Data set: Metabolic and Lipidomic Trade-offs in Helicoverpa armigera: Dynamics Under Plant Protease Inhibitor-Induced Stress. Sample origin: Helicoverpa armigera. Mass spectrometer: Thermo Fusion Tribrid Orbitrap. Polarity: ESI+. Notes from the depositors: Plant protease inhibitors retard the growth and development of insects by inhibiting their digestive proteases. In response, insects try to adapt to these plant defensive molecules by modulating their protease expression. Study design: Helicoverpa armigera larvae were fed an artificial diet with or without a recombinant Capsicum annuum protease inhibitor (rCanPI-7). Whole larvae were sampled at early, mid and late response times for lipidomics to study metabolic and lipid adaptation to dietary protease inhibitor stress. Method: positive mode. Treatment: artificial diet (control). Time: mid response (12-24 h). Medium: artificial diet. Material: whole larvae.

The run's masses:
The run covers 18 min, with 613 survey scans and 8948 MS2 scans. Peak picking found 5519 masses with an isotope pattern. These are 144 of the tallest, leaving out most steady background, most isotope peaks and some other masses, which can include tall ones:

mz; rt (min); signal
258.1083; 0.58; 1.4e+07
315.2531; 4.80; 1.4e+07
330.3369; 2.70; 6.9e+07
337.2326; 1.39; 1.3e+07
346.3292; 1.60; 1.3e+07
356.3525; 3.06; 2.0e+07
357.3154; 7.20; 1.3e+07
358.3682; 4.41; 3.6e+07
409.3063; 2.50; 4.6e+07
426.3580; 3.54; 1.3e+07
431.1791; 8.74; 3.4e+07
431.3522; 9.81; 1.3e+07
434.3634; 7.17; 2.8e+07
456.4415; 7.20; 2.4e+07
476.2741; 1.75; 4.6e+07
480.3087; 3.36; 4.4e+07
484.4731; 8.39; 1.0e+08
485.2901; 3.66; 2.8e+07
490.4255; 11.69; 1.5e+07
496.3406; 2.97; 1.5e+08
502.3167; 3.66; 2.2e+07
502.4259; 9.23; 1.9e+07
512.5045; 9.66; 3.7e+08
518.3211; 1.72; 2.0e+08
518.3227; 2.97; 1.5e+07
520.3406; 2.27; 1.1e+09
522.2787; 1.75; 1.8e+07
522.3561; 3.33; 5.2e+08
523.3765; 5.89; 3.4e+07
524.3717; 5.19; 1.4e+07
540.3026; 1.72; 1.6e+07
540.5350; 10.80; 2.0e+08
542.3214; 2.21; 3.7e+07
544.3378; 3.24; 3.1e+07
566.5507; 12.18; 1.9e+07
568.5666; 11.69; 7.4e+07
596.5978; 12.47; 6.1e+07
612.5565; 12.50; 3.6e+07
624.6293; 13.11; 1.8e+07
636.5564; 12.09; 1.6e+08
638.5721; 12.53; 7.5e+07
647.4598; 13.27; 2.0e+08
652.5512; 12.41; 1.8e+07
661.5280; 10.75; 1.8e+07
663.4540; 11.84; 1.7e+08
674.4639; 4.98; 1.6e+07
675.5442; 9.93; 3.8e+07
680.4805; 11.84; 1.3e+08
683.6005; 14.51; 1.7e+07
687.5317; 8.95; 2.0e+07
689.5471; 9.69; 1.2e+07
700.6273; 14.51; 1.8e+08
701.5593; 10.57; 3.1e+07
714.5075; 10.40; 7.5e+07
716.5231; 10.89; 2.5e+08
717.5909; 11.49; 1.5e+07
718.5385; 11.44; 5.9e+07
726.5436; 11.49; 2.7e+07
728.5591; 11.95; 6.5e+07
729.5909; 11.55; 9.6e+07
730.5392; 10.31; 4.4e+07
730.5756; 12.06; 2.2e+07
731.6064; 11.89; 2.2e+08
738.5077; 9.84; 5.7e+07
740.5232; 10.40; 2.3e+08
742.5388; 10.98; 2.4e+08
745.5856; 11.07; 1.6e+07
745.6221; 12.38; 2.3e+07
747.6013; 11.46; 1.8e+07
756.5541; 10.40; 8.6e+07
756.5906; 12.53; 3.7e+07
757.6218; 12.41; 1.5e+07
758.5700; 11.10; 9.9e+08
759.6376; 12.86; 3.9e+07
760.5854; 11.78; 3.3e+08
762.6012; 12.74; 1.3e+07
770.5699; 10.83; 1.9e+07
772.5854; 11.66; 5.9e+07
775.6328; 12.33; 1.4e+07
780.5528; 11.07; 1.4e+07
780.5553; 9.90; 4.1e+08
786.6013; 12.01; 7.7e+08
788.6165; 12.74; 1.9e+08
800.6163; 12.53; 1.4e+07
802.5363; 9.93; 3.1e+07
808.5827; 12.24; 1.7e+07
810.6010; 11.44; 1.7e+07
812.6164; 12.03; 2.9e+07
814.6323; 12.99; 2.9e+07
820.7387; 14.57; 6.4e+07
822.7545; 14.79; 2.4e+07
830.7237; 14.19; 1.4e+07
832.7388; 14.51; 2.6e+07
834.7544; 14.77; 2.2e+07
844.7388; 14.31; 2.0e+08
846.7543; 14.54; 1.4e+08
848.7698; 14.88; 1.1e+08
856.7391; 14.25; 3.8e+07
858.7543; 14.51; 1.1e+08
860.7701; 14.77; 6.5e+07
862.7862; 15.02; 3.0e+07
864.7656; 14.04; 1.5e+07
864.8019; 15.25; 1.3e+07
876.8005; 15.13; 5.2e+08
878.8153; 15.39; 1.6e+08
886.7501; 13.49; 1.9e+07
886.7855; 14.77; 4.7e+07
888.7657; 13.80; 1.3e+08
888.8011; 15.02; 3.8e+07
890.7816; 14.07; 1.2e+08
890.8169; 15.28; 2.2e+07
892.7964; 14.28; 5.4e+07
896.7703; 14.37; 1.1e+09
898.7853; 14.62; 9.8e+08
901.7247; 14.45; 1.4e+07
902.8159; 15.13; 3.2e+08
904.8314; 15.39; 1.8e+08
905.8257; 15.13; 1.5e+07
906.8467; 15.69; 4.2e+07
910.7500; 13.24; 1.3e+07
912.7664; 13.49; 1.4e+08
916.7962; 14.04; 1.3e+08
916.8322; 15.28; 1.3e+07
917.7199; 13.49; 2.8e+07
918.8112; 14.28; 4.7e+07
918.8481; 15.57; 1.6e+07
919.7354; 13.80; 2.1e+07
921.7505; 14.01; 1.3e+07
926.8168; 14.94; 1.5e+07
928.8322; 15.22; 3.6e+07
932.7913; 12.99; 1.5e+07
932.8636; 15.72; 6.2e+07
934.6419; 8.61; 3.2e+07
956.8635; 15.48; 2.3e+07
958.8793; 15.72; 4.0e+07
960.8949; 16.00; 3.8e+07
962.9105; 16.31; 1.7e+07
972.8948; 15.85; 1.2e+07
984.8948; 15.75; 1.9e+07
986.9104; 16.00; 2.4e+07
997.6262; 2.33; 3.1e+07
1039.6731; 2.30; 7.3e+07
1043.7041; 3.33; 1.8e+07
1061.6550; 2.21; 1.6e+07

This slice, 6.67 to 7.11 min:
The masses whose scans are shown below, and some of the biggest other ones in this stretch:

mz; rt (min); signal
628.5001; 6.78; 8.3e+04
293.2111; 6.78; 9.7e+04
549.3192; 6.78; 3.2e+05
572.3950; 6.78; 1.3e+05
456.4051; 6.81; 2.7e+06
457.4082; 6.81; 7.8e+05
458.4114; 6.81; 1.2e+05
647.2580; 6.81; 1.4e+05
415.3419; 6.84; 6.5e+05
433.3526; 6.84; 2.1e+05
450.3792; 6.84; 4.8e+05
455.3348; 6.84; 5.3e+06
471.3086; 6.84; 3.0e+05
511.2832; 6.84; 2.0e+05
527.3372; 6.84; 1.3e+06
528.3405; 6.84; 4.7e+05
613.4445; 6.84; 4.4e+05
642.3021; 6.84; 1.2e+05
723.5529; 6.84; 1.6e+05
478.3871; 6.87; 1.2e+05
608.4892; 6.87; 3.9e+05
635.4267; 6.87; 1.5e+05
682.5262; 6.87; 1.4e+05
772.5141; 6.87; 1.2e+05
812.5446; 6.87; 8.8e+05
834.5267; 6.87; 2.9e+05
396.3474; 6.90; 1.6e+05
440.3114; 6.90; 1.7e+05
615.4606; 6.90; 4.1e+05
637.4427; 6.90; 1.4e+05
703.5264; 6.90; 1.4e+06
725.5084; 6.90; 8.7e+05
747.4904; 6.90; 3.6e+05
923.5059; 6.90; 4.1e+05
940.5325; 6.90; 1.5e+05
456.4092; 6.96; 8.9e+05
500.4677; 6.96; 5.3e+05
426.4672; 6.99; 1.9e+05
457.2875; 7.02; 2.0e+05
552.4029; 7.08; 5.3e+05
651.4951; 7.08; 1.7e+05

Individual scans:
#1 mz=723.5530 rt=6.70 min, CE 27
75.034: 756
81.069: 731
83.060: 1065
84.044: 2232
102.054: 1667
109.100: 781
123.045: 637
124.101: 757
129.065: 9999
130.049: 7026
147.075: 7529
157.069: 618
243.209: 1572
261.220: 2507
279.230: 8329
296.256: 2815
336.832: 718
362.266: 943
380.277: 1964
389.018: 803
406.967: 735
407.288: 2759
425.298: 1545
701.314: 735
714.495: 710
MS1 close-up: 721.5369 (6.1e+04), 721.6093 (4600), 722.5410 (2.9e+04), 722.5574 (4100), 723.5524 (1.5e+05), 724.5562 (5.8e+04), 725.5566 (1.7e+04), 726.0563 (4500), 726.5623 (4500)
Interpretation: Candidate ion formulas, none certain: C41H75N2O8+, score 0.35. Fragments with one fitting formula: 147.075 C5H11N2O3+, 130.049 C5H8NO3+, 129.065 C5H9N2O2+, 109.100 C8H13+, 102.054 C4H8NO2+, 84.044 C4H6NO+, 83.060 C4H7N2+, 81.069 C6H9+.

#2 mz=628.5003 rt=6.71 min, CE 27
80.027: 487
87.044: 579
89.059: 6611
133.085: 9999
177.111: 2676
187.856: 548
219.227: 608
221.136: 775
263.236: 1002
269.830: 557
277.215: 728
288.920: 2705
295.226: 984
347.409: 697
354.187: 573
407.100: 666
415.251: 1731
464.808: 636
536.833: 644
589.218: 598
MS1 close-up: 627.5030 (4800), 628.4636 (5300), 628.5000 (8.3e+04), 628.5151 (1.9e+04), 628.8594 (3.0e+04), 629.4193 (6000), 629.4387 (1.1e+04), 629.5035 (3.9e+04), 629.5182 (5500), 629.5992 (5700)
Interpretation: [M+NH4]+ of C32H66O10; a weak lead is CCCCCCCCCCCCCCOCCOCCOCCOCCOCCOCCOCCOCCOCCO or something close to it. (p = 0.62). Class: Organooxygen compounds.
Peak formulas, by exact mass: m/z 87.044 C4H7O2+ | m/z 89.059 C4H9O2+ | m/z 133.085 C6H13O3+ | m/z 177.111 C8H17O4+ | m/z 221.136 C10H21O5+ | m/z 263.236 C18H31O+ | m/z 277.215 C18H29O2+ | m/z 295.226 C18H31O3+ | m/z 415.251 C18H39O10+

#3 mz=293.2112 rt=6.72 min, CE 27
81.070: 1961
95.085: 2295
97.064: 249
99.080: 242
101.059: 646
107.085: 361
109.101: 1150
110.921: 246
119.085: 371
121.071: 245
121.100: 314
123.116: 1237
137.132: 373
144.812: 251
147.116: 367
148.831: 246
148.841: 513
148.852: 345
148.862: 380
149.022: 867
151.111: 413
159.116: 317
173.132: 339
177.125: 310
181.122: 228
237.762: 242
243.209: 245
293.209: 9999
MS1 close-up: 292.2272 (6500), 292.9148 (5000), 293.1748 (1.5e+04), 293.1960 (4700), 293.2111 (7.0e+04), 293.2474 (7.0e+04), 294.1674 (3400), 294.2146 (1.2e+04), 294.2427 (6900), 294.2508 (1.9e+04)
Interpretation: Composition C18H29O3+; not identified further. (p = 0.96).
Ranked candidates for C18H28O3 [M+H]+: 0.06 colnelenic acid, CCC=CCC=CC=COC=CCCCCCCC(=O)O | 0.04 etherolenic acid, CCC=CC=COC=CC=CCCCCCCCC(=O)O | 0.04 (4-methoxyphenyl)methyl decanoate, CCCCCCCCCC(=O)OCc1ccc(OC)cc1 | 0.86 something else
Peak formulas, by exact mass: m/z 81.070 C6H9+ | m/z 95.085 C7H11+ (C11H18O3 lost) | m/z 97.064 C6H9O+ (C12H20O2 lost) | m/z 99.080 C6H11O+ (C12H18O2 lost) | m/z 101.059 C5H9O2+ (C13H20O lost) | m/z 107.085 C8H11+ (C10H18O3 lost) | m/z 109.101 C8H13+ (C10H16O3 lost) | m/z 119.085 C9H11+ (C9H18O3 lost) | m/z 121.100 C9H13+ (C9H16O3 lost) | m/z 123.116 C9H15+ (C9H14O3 lost) | m/z 137.132 C10H17+ (C8H12O3 lost) | m/z 147.116 C11H15+ (C7H14O3 lost) | m/z 151.111 C10H15O+ (C8H14O2 lost) | m/z 159.116 C12H15+ (C6H14O3 lost) | m/z 173.132 C13H17+ (C5H12O3 lost) | m/z 181.122 C11H17O2+ (C7H12O lost) | m/z 293.209 C18H29O3+ (precursor)

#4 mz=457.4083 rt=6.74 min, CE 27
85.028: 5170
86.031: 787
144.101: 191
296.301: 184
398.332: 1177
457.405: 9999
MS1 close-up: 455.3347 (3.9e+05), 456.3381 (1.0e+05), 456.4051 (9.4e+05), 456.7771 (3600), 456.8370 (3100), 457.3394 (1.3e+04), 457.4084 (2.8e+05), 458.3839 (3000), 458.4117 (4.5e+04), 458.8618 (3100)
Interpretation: Composition C27H54NO4+; not identified further. (p = 0.98) Class: Fatty Acyls. What was isolated is the M+1 isotope of that ion.

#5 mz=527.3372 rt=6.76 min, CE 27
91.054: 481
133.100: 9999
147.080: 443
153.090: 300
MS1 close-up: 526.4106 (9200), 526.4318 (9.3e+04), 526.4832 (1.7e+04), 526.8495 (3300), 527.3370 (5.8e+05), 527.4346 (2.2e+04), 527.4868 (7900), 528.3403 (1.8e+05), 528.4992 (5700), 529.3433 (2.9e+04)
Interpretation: Ion C32H47O6+, likely [M+H]+ of C32H46O6; structure open. (p = 0.78).
Peak formulas, by exact mass: m/z 91.054 C7H7+ | m/z 133.100 C10H13+ | m/z 147.080 C10H11O+

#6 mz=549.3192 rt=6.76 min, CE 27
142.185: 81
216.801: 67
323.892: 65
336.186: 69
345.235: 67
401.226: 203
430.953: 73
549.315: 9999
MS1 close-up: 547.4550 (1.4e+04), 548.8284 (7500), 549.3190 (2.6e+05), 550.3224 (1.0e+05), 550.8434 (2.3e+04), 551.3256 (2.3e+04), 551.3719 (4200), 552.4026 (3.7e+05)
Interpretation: Appears at about the same time as scan 5, and the two masses fit one molecule, C32H46O6, as [M+H]+ there and [M+Na]+ here. So this ion is probably C32H46NaO6+.

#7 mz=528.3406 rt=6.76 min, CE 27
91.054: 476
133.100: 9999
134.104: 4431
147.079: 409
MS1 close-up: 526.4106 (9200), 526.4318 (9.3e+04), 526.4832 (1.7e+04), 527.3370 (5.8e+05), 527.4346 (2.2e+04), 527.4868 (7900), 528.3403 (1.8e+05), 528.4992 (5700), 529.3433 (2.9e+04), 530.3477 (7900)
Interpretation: Ion C32H47O6+, likely [M+H]+ of C32H46O6; structure open. What was isolated is the M+1 isotope of that ion. (p = 0.73)

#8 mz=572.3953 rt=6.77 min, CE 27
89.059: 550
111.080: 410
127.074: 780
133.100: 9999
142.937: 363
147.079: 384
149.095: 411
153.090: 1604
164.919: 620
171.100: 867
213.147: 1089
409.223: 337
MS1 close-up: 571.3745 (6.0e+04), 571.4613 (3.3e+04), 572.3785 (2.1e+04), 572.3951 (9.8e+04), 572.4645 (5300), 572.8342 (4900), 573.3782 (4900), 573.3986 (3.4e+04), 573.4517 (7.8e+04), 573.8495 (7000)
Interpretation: Ion C34H54NO6+, likely [M+NH4]+ of C34H50O6; structure open. (p = 0.87).
Peak formulas, by exact mass: m/z 111.080 C7H11O+ | m/z 127.074 C7H11O2+ | m/z 133.100 C10H13+ | m/z 149.095 C10H13O+ | m/z 153.090 C9H13O2+ | m/z 171.100 C9H15O3+ | m/z 213.147 C12H21O3+

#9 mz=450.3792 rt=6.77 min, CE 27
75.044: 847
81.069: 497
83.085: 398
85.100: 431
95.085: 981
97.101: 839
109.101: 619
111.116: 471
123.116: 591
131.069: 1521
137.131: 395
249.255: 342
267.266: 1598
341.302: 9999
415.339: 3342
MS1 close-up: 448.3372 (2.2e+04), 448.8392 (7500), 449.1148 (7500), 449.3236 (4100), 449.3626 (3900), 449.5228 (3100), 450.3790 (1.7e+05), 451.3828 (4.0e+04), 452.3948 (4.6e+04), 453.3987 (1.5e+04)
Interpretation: Ion C24H52NO6+, likely [M+NH4]+ of C24H48O6; structure open. (p = 1.00). Class: Glycerolipids.
Ranked candidates for C24H48O6 [M+NH4]+: 0.49 3-(2,3-Dihydroxypropoxy)-2-hydroxypropyl stearate, CCCCCCCCCCCCCCCCCC(=O)OCC(O)COCC(O)CO | 0.09 CCCCCCCCCCCCCCCCCC(=O)OC(CO)COCC(O)CO | 0.07 CC(C)CCCCCCCCCCCCCCC(=O)OCC(O)COCC(O)CO | 0.04 [2-(2,3-dihydroxypropoxy)-3-hydroxypropyl] octadecanoate, CCCCCCCCCCCCCCCCCC(=O)OCC(CO)OCC(O)CO | 0.31 something else
Peak formulas, by exact mass: m/z 75.044 C3H7O2+ | m/z 81.069 C6H9+ | m/z 85.100 C6H13+ | m/z 95.085 C7H11+ | m/z 97.101 C7H13+ | m/z 109.101 C8H13+ | m/z 111.116 C8H15+ | m/z 123.116 C9H15+ | m/z 131.069 C6H11O3+ | m/z 341.302 C21H41O3+ | m/z 415.339 C24H47O5+ (H2O + NH3 lost)

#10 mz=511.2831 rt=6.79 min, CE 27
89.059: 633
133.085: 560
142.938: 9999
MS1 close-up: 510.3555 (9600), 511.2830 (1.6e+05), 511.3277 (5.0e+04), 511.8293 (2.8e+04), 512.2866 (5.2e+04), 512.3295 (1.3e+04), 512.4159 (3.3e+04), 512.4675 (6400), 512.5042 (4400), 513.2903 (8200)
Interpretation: Fragments with one fitting formula: 133.085 C6H13O3+, 89.059 C4H9O2+.

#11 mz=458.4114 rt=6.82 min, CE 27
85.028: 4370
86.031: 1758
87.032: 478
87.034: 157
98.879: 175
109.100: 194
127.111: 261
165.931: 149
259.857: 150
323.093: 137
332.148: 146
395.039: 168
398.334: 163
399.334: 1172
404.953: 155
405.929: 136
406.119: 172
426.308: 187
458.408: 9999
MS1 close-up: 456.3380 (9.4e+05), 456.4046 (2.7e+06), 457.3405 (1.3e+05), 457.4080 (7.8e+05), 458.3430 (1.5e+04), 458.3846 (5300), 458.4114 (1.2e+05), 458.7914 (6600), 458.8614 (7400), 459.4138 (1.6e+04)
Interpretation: Tentative composition C27H54NO4+. What was isolated is the M+2 isotope of that ion. (p = 0.84)

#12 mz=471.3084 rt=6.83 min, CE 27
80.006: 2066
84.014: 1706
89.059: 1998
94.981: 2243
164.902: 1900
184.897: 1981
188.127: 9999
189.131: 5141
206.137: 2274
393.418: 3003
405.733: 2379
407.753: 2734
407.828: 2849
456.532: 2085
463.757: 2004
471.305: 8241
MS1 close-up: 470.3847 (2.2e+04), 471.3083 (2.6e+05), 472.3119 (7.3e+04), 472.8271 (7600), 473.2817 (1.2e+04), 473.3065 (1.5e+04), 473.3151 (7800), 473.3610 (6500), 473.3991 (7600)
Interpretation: Comes out with scan 9, and together they fit one molecule, C24H48O6, as [M+NH4]+ there and [M+K]+ here. So this ion is probably C24H48KO6+.

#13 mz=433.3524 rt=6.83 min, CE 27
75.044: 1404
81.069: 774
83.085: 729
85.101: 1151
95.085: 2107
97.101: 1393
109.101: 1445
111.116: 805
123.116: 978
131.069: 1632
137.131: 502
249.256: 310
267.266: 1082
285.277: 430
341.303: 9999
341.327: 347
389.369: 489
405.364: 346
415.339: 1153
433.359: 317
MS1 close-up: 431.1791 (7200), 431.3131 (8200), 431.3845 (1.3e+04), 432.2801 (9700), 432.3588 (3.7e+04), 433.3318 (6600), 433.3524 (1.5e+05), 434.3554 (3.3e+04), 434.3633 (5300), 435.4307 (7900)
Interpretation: Appears at about the same time as scan 9, and the two masses fit one molecule, C24H48O6, as [M+NH4]+ there and [M+H]+ here. [M+H]+ of C24H48O6; a weak lead is 3-(2,3-Dihydroxypropoxy)-2-hydroxypropyl stearate, CCCCCCCCCCCCCCCCCC(=O)OCC(O)COCC(O)CO or something close to it. (p = 0.53).
Peak formulas, by exact mass: m/z 75.044 C3H7O2+ | m/z 81.069 C6H9+ | m/z 83.085 C6H11+ | m/z 85.101 C6H13+ | m/z 95.085 C7H11+ | m/z 97.101 C7H13+ | m/z 109.101 C8H13+ | m/z 111.116 C8H15+ | m/z 123.116 C9H15+ | m/z 131.069 C6H11O3+ | m/z 137.131 C10H17+ | m/z 267.266 C18H35O+ (C6H14O5 lost) | m/z 285.277 C18H37O2+ (C6H12O4 lost) | m/z 341.303 C21H41O3+ (C3H8O3 lost) | m/z 415.339 C24H47O5+ (H2O lost)

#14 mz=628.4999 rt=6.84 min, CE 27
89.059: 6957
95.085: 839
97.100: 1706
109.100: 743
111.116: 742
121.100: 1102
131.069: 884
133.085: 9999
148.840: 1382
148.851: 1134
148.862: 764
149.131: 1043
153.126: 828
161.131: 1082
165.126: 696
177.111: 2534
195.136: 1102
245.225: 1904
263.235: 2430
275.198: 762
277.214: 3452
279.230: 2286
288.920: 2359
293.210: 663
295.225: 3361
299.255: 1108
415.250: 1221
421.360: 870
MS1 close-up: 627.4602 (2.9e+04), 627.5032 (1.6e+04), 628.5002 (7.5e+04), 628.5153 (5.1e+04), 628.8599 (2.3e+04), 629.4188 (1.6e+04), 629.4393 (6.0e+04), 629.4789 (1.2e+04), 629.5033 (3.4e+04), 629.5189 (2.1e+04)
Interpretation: Tentative composition C32H70NO10+. (p = 0.61) The spectrum may be mixed.
Ranked candidates for C32H66O10 [M+NH4]+: 0.40 CCCCCCCCCCCCCCOCCOCCOCCOCCOCCOCCOCCOCCOCCO | 0.60 something else
Peak formulas, by exact mass: m/z 89.059 C4H9O2+ | m/z 95.085 C7H11+ | m/z 97.100 C7H13+ | m/z 109.100 C8H13+ | m/z 111.116 C8H15+ | m/z 121.100 C9H13+ | m/z 131.069 C6H11O3+ | m/z 133.085 C6H13O3+ | m/z 149.131 C11H17+ | m/z 153.126 C10H17O+ | m/z 161.131 C12H17+ | m/z 165.126 C11H17O+ | m/z 177.111 C8H17O4+ | m/z 195.136 C12H19O2+ | m/z 245.225 C18H29+ | m/z 263.235 C18H31O+ | m/z 277.214 C18H29O2+ | m/z 279.230 C18H31O2+ | m/z 293.210 C18H29O3+ | m/z 295.225 C18H31O3+ | m/z 415.250 C18H39O10+

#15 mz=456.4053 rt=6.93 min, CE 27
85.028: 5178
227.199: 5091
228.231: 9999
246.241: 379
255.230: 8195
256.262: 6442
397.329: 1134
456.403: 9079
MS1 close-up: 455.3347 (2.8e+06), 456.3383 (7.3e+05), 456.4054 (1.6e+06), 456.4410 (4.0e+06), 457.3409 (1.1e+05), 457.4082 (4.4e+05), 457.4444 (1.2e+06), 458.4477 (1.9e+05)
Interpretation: Composition C27H54NO4+; not identified further. This scan alone may not settle the call. (p = 0.95) The spectrum may be mixed.
Peak formulas, by exact mass: m/z 85.028 C4H5O2+ | m/z 227.199 C14H27O2+ | m/z 228.231 C14H30NO+ | m/z 255.230 C16H31O2+ | m/z 256.262 C16H34NO+ | m/z 397.329 C24H45O4+ (C3H9N lost) | m/z 456.403 C27H54NO4+ (precursor)

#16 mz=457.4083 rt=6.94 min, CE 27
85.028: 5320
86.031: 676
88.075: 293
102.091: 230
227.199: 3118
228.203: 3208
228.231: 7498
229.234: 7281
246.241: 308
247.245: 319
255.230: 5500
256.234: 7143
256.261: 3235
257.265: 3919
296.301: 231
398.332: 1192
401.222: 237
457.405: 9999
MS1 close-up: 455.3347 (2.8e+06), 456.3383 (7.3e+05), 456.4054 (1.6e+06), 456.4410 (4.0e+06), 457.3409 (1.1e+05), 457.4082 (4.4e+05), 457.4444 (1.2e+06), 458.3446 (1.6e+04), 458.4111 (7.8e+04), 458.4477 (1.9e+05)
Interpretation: Composition C27H54NO4+; not identified further. (p = 0.91) Class: Fatty Acyls. What was isolated is the M+1 isotope of that ion. The spectrum may be mixed.

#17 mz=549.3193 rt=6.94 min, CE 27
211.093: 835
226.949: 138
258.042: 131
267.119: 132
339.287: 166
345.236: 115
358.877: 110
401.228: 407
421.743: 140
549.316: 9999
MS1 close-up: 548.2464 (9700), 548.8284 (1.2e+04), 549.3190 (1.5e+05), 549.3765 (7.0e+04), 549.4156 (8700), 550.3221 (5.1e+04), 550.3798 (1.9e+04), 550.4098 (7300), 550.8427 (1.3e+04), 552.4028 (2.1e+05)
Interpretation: Comes out with scan 5, and the two masses fit one molecule, C32H46O6, as [M+H]+ there and [M+Na]+ here. So this ion is probably C32H46NaO6+.
Peak formulas, by exact mass: m/z 211.093 C9H16NaO4+ | m/z 267.119 C12H20NaO5+ | m/z 401.228 C22H34NaO5+ (C10H12O lost) | m/z 549.316 C32H46NaO6+ (precursor)

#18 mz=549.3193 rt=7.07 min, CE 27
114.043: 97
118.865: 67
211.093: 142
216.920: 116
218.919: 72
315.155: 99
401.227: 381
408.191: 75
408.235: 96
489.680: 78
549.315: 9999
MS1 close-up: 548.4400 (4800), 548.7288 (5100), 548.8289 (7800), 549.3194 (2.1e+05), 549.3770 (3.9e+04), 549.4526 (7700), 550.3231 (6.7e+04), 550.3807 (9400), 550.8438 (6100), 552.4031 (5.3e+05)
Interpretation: This mass peaks at the same time as that of scan 5, and together they fit one molecule, C32H46O6, as [M+H]+ there and [M+Na]+ here. That would make the ion C32H46NaO6+.
Peak formulas, by exact mass: m/z 211.093 C9H16NaO4+ | m/z 315.155 C17H24NaO4+ | m/z 401.227 C22H34NaO5+ (C10H12O lost) | m/z 549.315 C32H46NaO6+ (precursor)

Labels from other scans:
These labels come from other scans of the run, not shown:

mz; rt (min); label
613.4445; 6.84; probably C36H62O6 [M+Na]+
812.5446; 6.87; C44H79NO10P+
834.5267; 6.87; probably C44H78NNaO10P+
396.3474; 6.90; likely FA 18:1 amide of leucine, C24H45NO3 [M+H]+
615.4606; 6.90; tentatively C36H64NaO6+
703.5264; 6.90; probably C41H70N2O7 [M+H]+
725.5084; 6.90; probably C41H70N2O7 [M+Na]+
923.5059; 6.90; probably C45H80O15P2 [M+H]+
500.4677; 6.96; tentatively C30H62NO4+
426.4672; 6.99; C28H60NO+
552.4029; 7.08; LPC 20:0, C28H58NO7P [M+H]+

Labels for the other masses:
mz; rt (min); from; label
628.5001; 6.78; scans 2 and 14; tentatively CCCCCCCCCCCCCCOCCOCCOCCOCCOCCOCCOCCOCCOCCO or an isomer, C32H66O10 [M+NH4]+, usually a lab contaminant
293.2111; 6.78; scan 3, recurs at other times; C18H29O3+ (perhaps background, or a peak's tail)
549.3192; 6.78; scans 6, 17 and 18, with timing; probably [M+Na]+ of the molecule that gives 527.3372 (C32H46O6)
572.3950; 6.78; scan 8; probably C34H50O6 [M+NH4]+
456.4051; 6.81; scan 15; probably C27H54NO4+ (the spectrum may be mixed)
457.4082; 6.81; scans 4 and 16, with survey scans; probably an isotope peak of 456.4051
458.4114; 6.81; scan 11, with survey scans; probably an isotope peak of 456.4051
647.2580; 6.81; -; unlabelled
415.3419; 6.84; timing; probably [M+H-H2O]+ of the molecule that gives 433.3526 (C24H48O6), usually a lab contaminant
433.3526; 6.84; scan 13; tentatively 3-(2,3-Dihydroxypropoxy)-2-hydroxypropyl stearate or an isomer, C24H48O6 [M+H]+, usually a lab contaminant
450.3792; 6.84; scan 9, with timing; probably [M+NH4]+ of the molecule that gives 433.3526 (C24H48O6), usually a lab contaminant
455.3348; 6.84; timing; probably [M+Na]+ of the molecule that gives 433.3526 (C24H48O6), usually a lab contaminant
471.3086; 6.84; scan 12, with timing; probably [M+K]+ of the molecule that gives 433.3526 (C24H48O6), usually a lab contaminant
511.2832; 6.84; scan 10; unlabelled
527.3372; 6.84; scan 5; probably C32H46O6 [M+H]+
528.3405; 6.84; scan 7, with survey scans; probably an isotope peak of 527.3372
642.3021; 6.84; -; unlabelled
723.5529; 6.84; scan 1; unlabelled
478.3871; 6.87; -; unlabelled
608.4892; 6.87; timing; probably [M+NH4]+ of the molecule that gives 613.4445 (C36H62O6)
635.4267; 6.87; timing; probably [M+2Na-H]+ of the molecule that gives 613.4445 (C36H62O6)
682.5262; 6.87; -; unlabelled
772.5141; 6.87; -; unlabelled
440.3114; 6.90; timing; probably [M+2Na-H]+ of the molecule that gives 396.3474 (likely FA 18:1 amide of leucine)
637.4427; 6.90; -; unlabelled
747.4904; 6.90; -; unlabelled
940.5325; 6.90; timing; probably [M+NH4]+ of the molecule that gives 923.5059 (C45H80O15P2)
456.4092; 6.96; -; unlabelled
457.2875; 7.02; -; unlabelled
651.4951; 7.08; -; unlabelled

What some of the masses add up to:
- At 6.84 min, 5 masses probably come from one molecule, tentatively 3-(2,3-Dihydroxypropoxy)-2-hydroxypropyl stearate or an isomer (C24H48O6), usually a lab contaminant: 433.3526 [M+H]+, 455.3348 [M+Na]+, 450.3792 [M+NH4]+, 471.3086 [M+K]+ and 415.3419 [M+H-H2O]+.
- At 6.84 min, 2 masses probably come from one molecule, C32H46O6: 527.3372 [M+H]+ and 549.3192 [M+Na]+.
- At 6.84 min, 3 masses probably come from one molecule, C36H62O6: 613.4445 [M+Na]+, 608.4892 [M+NH4]+ and 635.4267 [M+2Na-H]+.
- At 6.90 min, 2 masses probably come from one molecule, likely FA 18:1 amide of leucine (C24H45NO3): 396.3474 [M+H]+ and 440.3114 [M+2Na-H]+.
- At 6.90 min, 2 masses probably come from one molecule, C45H80O15P2: 923.5059 [M+H]+ and 940.5325 [M+NH4]+.